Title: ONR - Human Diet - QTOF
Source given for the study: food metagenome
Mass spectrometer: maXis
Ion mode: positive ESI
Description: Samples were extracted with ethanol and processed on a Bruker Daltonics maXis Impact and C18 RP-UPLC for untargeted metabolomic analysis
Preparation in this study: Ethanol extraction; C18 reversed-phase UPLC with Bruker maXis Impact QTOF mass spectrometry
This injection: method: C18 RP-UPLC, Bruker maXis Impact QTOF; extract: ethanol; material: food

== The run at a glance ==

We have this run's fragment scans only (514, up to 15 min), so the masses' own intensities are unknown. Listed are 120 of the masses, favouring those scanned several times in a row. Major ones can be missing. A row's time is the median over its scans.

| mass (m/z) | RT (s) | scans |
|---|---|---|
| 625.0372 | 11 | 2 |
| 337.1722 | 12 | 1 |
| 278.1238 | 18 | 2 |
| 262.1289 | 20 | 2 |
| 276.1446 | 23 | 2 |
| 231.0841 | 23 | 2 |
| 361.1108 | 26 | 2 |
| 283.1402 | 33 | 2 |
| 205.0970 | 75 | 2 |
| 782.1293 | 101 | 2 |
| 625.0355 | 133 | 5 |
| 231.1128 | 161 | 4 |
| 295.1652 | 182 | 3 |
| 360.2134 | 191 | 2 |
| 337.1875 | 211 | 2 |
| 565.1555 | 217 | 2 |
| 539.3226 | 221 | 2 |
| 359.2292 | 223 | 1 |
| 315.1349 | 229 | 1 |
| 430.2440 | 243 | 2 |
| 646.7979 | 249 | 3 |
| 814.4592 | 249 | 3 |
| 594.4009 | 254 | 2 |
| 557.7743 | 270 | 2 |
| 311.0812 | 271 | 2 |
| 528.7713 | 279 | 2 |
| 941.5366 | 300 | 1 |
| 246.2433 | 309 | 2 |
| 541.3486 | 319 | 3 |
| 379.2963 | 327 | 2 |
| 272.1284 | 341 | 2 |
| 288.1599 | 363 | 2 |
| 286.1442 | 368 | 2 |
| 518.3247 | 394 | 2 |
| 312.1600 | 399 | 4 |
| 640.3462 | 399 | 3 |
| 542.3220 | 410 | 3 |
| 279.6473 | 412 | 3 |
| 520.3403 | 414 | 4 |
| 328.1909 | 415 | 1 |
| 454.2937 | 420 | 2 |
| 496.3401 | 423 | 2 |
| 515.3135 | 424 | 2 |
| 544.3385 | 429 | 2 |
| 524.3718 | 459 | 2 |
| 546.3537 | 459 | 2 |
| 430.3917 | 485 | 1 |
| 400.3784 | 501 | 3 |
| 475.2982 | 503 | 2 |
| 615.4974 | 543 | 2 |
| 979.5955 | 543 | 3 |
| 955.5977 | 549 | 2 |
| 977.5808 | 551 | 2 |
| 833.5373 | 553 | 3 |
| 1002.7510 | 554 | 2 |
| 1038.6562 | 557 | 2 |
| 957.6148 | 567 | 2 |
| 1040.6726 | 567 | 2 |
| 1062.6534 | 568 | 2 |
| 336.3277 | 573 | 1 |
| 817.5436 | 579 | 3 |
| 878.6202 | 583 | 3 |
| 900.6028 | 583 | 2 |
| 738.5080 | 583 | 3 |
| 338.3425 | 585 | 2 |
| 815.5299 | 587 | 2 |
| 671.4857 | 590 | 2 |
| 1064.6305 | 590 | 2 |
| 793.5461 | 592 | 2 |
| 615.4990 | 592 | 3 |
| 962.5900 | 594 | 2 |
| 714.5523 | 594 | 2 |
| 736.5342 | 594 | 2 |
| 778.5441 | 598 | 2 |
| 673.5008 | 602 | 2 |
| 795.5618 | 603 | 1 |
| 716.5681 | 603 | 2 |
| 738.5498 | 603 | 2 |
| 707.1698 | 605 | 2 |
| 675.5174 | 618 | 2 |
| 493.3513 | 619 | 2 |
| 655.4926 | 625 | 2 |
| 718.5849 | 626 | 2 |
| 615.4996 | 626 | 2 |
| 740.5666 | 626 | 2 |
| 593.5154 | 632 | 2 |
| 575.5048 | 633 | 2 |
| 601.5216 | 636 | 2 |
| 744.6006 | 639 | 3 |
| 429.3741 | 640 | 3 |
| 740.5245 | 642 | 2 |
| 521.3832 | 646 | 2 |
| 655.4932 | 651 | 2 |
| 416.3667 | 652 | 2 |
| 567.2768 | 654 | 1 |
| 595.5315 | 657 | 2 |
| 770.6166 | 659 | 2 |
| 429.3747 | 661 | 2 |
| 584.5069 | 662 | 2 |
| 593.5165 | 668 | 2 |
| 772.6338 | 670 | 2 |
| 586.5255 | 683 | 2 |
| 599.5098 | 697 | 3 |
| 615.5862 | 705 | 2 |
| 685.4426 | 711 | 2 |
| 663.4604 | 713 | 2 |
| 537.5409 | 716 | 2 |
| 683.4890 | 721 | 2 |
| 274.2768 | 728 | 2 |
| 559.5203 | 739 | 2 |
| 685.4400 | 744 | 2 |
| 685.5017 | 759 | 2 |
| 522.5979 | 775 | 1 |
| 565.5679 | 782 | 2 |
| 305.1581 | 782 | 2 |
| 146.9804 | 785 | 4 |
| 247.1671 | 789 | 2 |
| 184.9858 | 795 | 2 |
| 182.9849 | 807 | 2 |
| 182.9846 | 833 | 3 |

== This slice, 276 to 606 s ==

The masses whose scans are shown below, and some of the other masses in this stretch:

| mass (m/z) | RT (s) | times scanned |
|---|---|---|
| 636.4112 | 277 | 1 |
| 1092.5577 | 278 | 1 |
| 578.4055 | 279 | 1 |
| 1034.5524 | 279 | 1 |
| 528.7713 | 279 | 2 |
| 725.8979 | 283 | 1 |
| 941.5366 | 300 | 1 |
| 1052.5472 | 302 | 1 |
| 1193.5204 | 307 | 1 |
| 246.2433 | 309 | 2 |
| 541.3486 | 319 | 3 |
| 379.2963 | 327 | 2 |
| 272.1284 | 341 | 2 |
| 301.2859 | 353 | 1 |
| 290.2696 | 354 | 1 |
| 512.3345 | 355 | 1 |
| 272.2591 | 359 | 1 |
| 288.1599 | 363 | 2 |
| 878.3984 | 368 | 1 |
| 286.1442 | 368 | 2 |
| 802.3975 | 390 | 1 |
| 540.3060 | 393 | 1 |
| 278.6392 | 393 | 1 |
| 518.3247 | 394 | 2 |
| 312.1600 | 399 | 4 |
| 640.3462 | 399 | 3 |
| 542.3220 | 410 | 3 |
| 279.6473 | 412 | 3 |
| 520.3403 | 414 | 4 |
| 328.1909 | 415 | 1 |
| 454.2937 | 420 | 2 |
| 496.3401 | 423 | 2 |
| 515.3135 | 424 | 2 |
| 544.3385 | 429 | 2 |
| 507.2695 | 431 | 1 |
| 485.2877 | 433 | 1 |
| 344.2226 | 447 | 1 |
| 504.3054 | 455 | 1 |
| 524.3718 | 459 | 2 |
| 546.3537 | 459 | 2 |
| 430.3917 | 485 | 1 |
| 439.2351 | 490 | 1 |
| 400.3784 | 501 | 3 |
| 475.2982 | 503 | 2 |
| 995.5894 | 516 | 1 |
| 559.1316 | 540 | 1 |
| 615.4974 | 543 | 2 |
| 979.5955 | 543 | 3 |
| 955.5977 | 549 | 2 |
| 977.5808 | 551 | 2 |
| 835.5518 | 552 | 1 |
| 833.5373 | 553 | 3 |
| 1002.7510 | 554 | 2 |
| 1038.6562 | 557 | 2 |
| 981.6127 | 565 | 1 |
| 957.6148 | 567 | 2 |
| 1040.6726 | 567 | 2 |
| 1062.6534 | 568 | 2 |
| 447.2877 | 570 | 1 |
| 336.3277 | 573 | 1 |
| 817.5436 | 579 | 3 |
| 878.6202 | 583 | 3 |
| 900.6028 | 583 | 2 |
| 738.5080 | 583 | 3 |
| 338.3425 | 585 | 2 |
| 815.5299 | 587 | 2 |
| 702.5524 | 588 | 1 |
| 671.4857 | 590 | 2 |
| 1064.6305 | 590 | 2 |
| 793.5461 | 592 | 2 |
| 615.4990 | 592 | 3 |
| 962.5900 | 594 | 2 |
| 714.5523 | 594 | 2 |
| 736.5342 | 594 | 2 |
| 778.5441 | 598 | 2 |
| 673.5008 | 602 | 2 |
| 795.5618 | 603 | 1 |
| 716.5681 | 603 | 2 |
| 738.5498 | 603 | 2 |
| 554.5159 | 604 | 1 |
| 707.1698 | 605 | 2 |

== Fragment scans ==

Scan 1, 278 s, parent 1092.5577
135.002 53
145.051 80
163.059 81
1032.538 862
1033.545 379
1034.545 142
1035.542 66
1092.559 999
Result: Precursor loses C2H4O2 to 1032.538. Fragments: 1035.542 C50H83O22+, 1032.538 C50H82NO21+. Best ion formula, uncertain: C52H86NO23+. Confidence 0.53.
Chance of each structure for C52H85NO23 [M+H]+: 40% CC(=O)OC1CC(C)CNC12OC1CC3C4CCC5CC(OC6OC(CO)C(OC7OC(CO)C(O)C(OC8OCC(O)C(O)C8O)C7OC7OC(CO)C(O)C(O)C7O)C(O)C6O)CCC5(C)C4CCC3(C)C1C2C; 60% something else

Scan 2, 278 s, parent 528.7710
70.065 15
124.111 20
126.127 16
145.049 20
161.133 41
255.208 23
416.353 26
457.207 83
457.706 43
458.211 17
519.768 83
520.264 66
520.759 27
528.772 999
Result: Fragments with one fitting formula: 161.133 C12H17+, 70.065 C4H8N+. Commonly read as 70.065 (proline immonium), though other structures fit. Formula: undetermined. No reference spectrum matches.

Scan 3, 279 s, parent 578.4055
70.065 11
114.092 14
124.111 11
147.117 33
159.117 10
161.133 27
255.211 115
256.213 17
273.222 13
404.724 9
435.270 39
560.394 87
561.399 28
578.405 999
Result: Precursor loses H2O to 560.394. Fragment formulas: 560.394 C33H54NO6+, 255.211 C19H27+, 161.133 C12H17+, 147.117 C11H15+. Likely CC1CCC2(NC1)OC1CC3C4CCC5CC(OC6OC(CO)C(O)C(O)C6O)CCC5(C)C4CCC3(C)C1C2C or a close isomer (C33H55NO7, [M+H]+). Confidence 0.71. Class: Steroids and steroid derivatives.

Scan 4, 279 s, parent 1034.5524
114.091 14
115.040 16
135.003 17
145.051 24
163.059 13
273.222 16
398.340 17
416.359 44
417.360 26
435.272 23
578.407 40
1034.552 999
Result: The ion is C50H84NO21+. A better scan would help confirm this.

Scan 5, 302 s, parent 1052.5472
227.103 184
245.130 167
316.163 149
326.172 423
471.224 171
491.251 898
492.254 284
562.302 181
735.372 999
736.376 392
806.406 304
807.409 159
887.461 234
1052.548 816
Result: Tentatively CC(NC(=O)C(NC(=O)C(N)Cc1ccccc1)C(C)C)C(=O)N1CCCC1C(=O)NC(Cc1ccccc1)C(=O)N1CCCC1C(=O)NC(CCC(=O)O)C(=O)NC(C(=O)NC(Cc1ccccc1)C(=O)O)C(C)C or a related isomer (C55H73N9O12, [M+H]+). Confidence 0.66. Class: Carboxylic acids and derivatives.

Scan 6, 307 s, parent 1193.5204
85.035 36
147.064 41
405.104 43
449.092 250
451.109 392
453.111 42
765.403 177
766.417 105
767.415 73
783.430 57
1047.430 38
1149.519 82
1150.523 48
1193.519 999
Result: Ion C53H86NaO28+, likely [M+Na]+ of C53H86O28; structure open. Confidence 0.76. Class: Prenol lipids. Another ion of the same compound would help confirm this.

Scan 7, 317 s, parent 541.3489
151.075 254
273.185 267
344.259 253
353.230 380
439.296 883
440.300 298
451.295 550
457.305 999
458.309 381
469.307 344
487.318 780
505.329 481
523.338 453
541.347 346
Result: Precursor loses H2O to 523.338, 2 H2O to 505.329, 3 H2O to 487.318. Assigned ions: 487.318 C28H43N2O5+, 457.305 C27H41N2O4+, 451.295 C28H39N2O3+, 439.296 C27H39N2O3+. Ion C28H49N2O8+, likely [M+H]+ of C28H48N2O8; structure open. Confidence 0.73.

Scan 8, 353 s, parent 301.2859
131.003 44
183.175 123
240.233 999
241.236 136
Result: Fragments: 240.233 C15H30NO+, 183.175 C12H23O+. Likely lauramidopropyl dimethylamine oxide, CCCCCCCCCCCC(=O)NCCC[N+](C)(C)[O-] or a close isomer (C17H36N2O2, [M+H]+). Confidence 0.76.

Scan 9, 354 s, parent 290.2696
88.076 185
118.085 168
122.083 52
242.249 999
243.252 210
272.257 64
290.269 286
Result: Fragments: 272.257 C16H34NO2+, 242.249 C15H32NO+, 88.076 C4H10NO+. Ion C16H36NO3+, likely [M+H]+ of C16H35NO3; structure open. Confidence 0.81.
Chance of each structure for C16H35NO3 [M+H]+: 46% N,N-bis(2-hydroxyethyl)dodecan-1-amine oxide, CCCCCCCCCCCC[N+]([O-])(CCO)CCO; 54% something else

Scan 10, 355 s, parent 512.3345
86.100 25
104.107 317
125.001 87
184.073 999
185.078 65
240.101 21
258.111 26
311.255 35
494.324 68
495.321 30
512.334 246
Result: Peaks explained: 184.073 C5H15NO4P+, 125.001 C2H6O4P+, 104.107 C5H14NO+. A weak lead: LPC 16:0;O, C24H50NO8P, [M+H]+. Confidence 0.97.

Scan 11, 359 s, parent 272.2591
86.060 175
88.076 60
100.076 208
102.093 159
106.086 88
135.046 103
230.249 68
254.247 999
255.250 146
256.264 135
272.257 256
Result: Peaks explained: 106.086 C4H12NO2+, 100.076 C5H10NO+, 86.060 C4H8NO+. Ion C16H34NO2+, likely [M+H]+ of C16H33NO2; structure open.

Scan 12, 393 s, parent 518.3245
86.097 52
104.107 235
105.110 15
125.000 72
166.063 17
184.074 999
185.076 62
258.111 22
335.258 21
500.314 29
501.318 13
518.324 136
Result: Assigned ions: 184.074 C5H15NO4P+, 125.000 C2H6O4P+, 104.107 C5H14NO+, 86.097 C5H12N+. [M+H]+ of LPC 18:3, C26H48NO7P (rule-based lipid annotation). Double-bond position and branching are not determined.

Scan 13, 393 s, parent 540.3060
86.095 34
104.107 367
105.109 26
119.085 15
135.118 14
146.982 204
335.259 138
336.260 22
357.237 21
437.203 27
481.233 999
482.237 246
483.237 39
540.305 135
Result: Comes out with scan 12, and together they fit one molecule, C26H48NO7P, as [M+H]+ there and [M+Na]+ here. That would make the ion C26H48NNaO7P+.

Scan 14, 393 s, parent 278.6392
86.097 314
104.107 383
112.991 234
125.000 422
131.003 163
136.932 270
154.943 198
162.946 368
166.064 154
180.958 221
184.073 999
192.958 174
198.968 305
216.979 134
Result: Formula: undetermined. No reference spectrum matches.

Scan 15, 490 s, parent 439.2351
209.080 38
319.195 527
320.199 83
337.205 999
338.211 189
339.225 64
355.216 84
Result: Formula candidates: C19H36N4NaO4S+, score 0.09. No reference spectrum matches.

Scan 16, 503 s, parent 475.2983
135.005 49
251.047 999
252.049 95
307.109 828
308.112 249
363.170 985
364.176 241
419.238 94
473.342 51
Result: Best ion formula, uncertain: C28H44O4P+. A better scan would help confirm this. Confidence 0.72.
Chance of each structure for C28H43O4P [M+H]+: 34% bis(2,4-ditert-butylphenyl) hydrogen phosphate, CC(C)(C)c1ccc(OP(=O)(O)Oc2ccc(C(C)(C)C)cc2C(C)(C)C)c(C(C)(C)C)c1; 66% something else

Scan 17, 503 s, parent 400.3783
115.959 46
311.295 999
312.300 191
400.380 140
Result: Best ion formula, uncertain: C24H50NO3+. Confidence 0.90.
Chance of each structure for C24H50NO3 [M]+: 42% 2-hydroxyethyl-dimethyl-(2-octadecanoyloxyethyl)azanium, CCCCCCCCCCCCCCCCCC(=O)OCC[N+](C)(C)CCO; 58% something else

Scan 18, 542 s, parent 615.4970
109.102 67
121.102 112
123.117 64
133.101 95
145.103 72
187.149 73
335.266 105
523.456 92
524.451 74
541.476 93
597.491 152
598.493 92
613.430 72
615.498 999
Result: Best ion formula, uncertain: C39H67O5+. A better scan would help confirm this.

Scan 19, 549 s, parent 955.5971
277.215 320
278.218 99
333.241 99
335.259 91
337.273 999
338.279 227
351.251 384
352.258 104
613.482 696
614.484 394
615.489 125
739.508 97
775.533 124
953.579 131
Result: Precursor loses C6H12O6 to 775.533. Formula: undetermined. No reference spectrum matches.

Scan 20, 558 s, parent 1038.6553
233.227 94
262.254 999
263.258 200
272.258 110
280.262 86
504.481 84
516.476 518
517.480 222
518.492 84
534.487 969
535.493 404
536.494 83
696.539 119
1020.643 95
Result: Fragments: 518.492 C34H64NO2+, 272.258 C16H34NO2+, 262.254 C18H32N+, 233.227 C17H29+. Ion C52H96NO19+, likely [M+H]+ of C52H95NO19; structure open.

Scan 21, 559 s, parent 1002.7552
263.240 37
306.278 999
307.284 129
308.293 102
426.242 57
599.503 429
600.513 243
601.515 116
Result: Fragments: 599.503 C39H67O4+, 306.278 C20H36NO+. Ion C59H105NO9P+, likely [M+H]+ of C59H104NO9P; structure open. Confidence 0.94. Class: Glycerophospholipids.

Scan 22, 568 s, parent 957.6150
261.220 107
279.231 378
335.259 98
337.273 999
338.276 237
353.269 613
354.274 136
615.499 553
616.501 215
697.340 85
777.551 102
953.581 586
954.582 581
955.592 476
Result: Precursor loses C6H12O6 to 777.551. Formula: undetermined. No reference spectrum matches.

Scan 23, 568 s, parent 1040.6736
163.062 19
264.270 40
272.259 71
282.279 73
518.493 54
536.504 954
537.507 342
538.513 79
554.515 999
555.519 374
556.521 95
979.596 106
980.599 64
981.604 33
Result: Best ion formula, uncertain: C52H98NO19+. Much of the strong signal is not assigned to this ion.

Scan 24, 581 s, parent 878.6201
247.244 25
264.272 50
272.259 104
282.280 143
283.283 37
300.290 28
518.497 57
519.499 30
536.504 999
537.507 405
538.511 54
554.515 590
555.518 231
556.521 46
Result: Precursor loses C12H20O10 to 554.515. Assigned ions: 554.515 C34H68NO4+, 536.504 C34H66NO3+, 282.280 C18H36NO+, 272.259 C16H34NO2+. A weak lead: Hex2Cer 34:1;O3, C46H87NO14, [M+H]+. Confidence 0.74.

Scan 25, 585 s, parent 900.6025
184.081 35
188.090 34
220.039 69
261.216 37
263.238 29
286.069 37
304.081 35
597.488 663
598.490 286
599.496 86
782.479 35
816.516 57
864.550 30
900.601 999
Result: Comes out with scan 24, and together they fit one molecule, C46H87NO14, as [M+H]+ there and [M+Na]+ here. A weak lead: Hex2Cer 34:1;O3, C46H87NO14, [M+Na]+. Another ion of the same compound would help confirm this. Confidence 0.68.

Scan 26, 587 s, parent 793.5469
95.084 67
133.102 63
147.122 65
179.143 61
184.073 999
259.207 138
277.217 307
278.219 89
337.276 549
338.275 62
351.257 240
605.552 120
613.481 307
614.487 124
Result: Precursor loses C6H12O6 to 613.481. Best ion formula, uncertain: C44H78N2O8P+. A better scan would help confirm this. Confidence 0.74.

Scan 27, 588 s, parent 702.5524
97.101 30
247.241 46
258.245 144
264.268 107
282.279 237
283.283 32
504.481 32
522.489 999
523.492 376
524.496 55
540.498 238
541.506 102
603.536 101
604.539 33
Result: Precursor loses C6H10O5 to 540.498, C6H12O6 to 522.489. Fragment formulas: 540.498 C33H66NO4+, 522.489 C33H64NO3+. A weak lead: HexCer 33:1;O3, C39H75NO9, [M+H]+. Confidence 0.57.

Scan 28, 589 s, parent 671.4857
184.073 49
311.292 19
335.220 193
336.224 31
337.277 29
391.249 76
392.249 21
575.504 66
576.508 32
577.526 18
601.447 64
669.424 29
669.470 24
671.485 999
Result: Best ion formula, uncertain: C39H68NaO7+. The call may need more than this one scan. Confidence 0.57.

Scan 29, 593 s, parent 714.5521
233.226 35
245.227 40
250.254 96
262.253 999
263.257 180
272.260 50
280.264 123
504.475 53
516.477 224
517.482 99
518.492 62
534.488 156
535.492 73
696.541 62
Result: Precursor loses C6H12O6 to 534.488. Peaks explained: 534.488 C34H64NO3+, 516.477 C34H62NO2+, 262.253 C18H32N+. A weak lead: HexCer 34:2;O3, C40H75NO9, [M+H]+. Confidence 0.53.

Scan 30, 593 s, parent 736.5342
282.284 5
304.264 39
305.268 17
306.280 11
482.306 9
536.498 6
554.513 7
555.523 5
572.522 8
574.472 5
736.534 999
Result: Comes out with scan 29, and together they fit one molecule, C40H75NO9, as [M+H]+ there and [M+Na]+ here. So this ion is probably C40H75NNaO9+.

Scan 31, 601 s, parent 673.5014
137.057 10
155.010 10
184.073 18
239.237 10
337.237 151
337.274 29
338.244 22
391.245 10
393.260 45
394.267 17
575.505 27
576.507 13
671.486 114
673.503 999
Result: Assigned ions: 575.505 C37H67O4+, 393.260 C21H38NaO5+, 337.274 C21H37O3+, 337.237 C20H33O4+, 239.237 C16H31O+, 137.057 C6H10NaO2+. Best ion formula, uncertain: C39H70NaO7+.

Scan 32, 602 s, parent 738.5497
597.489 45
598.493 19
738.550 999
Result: Ion C40H77NNaO9+, likely [M+Na]+ of C40H77NO9; structure open. Another ion of the same compound would help confirm this. Confidence 0.76.

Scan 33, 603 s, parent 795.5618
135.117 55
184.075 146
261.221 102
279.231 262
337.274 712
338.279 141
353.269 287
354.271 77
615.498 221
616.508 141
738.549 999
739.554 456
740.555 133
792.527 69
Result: Precursor loses C6H12O6 to 615.498. Best ion formula, uncertain: C44H80N2O8P+. A better scan would help confirm this. Confidence 0.73.

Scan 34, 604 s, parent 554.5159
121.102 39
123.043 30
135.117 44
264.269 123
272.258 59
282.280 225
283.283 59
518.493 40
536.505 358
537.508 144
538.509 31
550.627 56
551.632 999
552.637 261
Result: Precursor loses H2O to 536.505. Fragment formulas: 536.505 C34H66NO3+, 282.280 C18H36NO+, 272.258 C16H34NO2+, 264.269 C18H34N+. The ion is C34H68NO4+. Much of the strong signal is not assigned to this ion.

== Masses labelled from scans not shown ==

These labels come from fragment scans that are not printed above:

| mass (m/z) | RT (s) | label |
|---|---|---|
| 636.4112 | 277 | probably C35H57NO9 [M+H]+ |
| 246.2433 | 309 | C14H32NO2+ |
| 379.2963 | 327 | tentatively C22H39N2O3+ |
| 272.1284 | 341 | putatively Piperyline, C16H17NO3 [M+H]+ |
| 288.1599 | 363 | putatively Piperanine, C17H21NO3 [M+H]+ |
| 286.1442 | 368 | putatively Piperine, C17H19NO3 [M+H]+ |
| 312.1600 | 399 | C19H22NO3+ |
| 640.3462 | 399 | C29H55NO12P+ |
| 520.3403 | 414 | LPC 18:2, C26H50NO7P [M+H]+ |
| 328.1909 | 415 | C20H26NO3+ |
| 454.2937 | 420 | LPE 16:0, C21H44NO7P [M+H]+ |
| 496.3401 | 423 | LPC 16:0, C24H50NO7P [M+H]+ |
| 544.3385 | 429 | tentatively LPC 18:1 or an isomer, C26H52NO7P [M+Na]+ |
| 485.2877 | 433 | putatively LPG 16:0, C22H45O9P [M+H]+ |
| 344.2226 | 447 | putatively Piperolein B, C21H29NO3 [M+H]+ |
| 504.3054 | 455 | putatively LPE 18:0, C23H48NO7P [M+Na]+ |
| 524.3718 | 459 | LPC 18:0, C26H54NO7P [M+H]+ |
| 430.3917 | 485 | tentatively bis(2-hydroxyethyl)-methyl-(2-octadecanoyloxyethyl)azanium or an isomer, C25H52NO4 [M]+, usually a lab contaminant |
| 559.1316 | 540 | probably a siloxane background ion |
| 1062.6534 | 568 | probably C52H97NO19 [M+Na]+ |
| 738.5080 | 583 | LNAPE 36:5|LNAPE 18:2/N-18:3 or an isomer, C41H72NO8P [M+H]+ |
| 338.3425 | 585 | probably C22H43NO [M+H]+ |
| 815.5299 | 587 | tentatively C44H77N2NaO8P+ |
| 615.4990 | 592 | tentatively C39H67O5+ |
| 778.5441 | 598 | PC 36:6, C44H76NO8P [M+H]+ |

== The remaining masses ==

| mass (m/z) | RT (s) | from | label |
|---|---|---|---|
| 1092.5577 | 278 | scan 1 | tentatively C52H86NO23+ |
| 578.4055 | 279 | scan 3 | likely CC1CCC2(NC1)OC1CC3C4CCC5CC(OC6OC(CO)C(O)C(O)C6O)CCC5(C)C4CCC3(C)C1C2C or an isomer, C33H55NO7 [M+H]+ |
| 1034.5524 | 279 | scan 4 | probably C50H84NO21+ |
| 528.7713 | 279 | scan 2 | unlabelled |
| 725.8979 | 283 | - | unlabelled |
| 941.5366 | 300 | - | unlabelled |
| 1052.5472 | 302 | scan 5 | tentatively CC(NC(=O)C(NC(=O)C(N)Cc1ccccc1)C(C)C)C(=O)N1CCCC1C(=O)NC(Cc1ccccc1)C(=O)N1CCCC1C(=O)NC(CCC(=O)O)C(=O)NC(C(=O)NC(Cc1ccccc1)C(=O)O)C(C)C or an isomer, C55H73N9O12 [M+H]+ |
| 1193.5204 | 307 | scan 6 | probably C53H86O28 [M+Na]+ |
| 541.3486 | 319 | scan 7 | probably C28H48N2O8 [M+H]+ |
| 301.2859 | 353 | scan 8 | likely lauramidopropyl dimethylamine oxide or an isomer, C17H36N2O2 [M+H]+, usually a lab contaminant |
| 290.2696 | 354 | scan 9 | probably C16H35NO3 [M+H]+ |
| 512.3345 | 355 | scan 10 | tentatively LPC 16:0;O, C24H50NO8P [M+H]+ |
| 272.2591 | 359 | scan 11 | probably C16H33NO2 [M+H]+ |
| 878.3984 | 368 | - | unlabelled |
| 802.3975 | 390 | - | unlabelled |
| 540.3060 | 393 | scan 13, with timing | probably [M+Na]+ of the molecule that gives 518.3247 (LPC 18:3) |
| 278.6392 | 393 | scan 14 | unlabelled |
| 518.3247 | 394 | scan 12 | LPC 18:3, C26H48NO7P [M+H]+ |
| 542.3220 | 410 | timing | probably [M+Na]+ of the molecule that gives 520.3403 (LPC 18:2) |
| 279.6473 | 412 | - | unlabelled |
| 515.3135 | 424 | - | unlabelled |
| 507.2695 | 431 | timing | probably [M+Na]+ of the molecule that gives 485.2877 (putatively LPG 16:0) |
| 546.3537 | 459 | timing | probably [M+Na]+ of the molecule that gives 524.3718 (LPC 18:0) |
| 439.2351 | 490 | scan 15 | unlabelled |
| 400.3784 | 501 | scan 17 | tentatively C24H50NO3+ |
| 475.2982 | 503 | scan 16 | tentatively C28H44O4P+ |
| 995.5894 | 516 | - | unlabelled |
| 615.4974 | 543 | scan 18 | tentatively C39H67O5+ |
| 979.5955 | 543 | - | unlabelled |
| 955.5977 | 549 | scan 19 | unlabelled |
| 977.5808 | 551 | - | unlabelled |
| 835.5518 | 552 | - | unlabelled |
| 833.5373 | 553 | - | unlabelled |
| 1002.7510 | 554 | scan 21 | probably C59H104NO9P [M+H]+ |
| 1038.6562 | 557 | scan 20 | probably C52H95NO19 [M+H]+ |
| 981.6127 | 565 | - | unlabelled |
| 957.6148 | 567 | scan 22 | unlabelled |
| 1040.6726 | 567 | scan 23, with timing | probably [M+H]+ of the molecule that gives 1062.6534 (C52H97NO19) |
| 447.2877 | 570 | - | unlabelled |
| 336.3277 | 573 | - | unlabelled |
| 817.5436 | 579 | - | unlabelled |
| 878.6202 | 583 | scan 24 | tentatively Hex2Cer 34:1;O3, C46H87NO14 [M+H]+ |
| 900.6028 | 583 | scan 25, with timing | probably [M+Na]+ of the molecule that gives 878.6202 (tentatively Hex2Cer 34:1;O3) |
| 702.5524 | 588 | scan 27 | tentatively HexCer 33:1;O3, C39H75NO9 [M+H]+ |
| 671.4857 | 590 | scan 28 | tentatively C39H68NaO7+ |
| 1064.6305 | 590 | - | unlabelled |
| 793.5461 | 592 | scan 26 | tentatively C44H78N2O8P+ |
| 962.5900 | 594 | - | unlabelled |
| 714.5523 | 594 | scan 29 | tentatively HexCer 34:2;O3, C40H75NO9 [M+H]+ |
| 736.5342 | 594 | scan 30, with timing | probably [M+Na]+ of the molecule that gives 714.5523 (tentatively HexCer 34:2;O3) |
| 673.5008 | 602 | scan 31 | tentatively C39H70NaO7+ |
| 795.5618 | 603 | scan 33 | tentatively C44H80N2O8P+ |
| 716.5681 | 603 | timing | probably [M+H]+ of the molecule that gives 738.5498 (C40H77NO9) |
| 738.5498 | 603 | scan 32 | probably C40H77NO9 [M+Na]+ |
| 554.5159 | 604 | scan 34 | probably C34H68NO4+ (the spectrum may be mixed) |
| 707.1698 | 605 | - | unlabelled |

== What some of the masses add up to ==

- At 394 s, 2 masses probably come from one molecule, LPC 18:3 (C26H48NO7P): 518.3247 [M+H]+ and 540.3060 [M+Na]+.
- At 414 s, 2 masses probably come from one molecule, LPC 18:2 (C26H50NO7P): 520.3403 [M+H]+ and 542.3220 [M+Na]+.
- At 433 s, 2 masses probably come from one molecule, putatively LPG 16:0 (C22H45O9P): 485.2877 [M+H]+ and 507.2695 [M+Na]+.
- At 459 s, 2 masses probably come from one molecule, LPC 18:0 (C26H54NO7P): 524.3718 [M+H]+ and 546.3537 [M+Na]+.
- At 568 s, 2 masses probably come from one molecule, C52H97NO19: 1062.6534 [M+Na]+ and 1040.6726 [M+H]+.
- At 583 s, 2 masses probably come from one molecule, tentatively Hex2Cer 34:1;O3 (C46H87NO14): 878.6202 [M+H]+ and 900.6028 [M+Na]+.
- At 594 s, 2 masses probably come from one molecule, tentatively HexCer 34:2;O3 (C40H75NO9): 714.5523 [M+H]+ and 736.5342 [M+Na]+.
- At 603 s, 2 masses probably come from one molecule, C40H77NO9: 738.5498 [M+Na]+ and 716.5681 [M+H]+.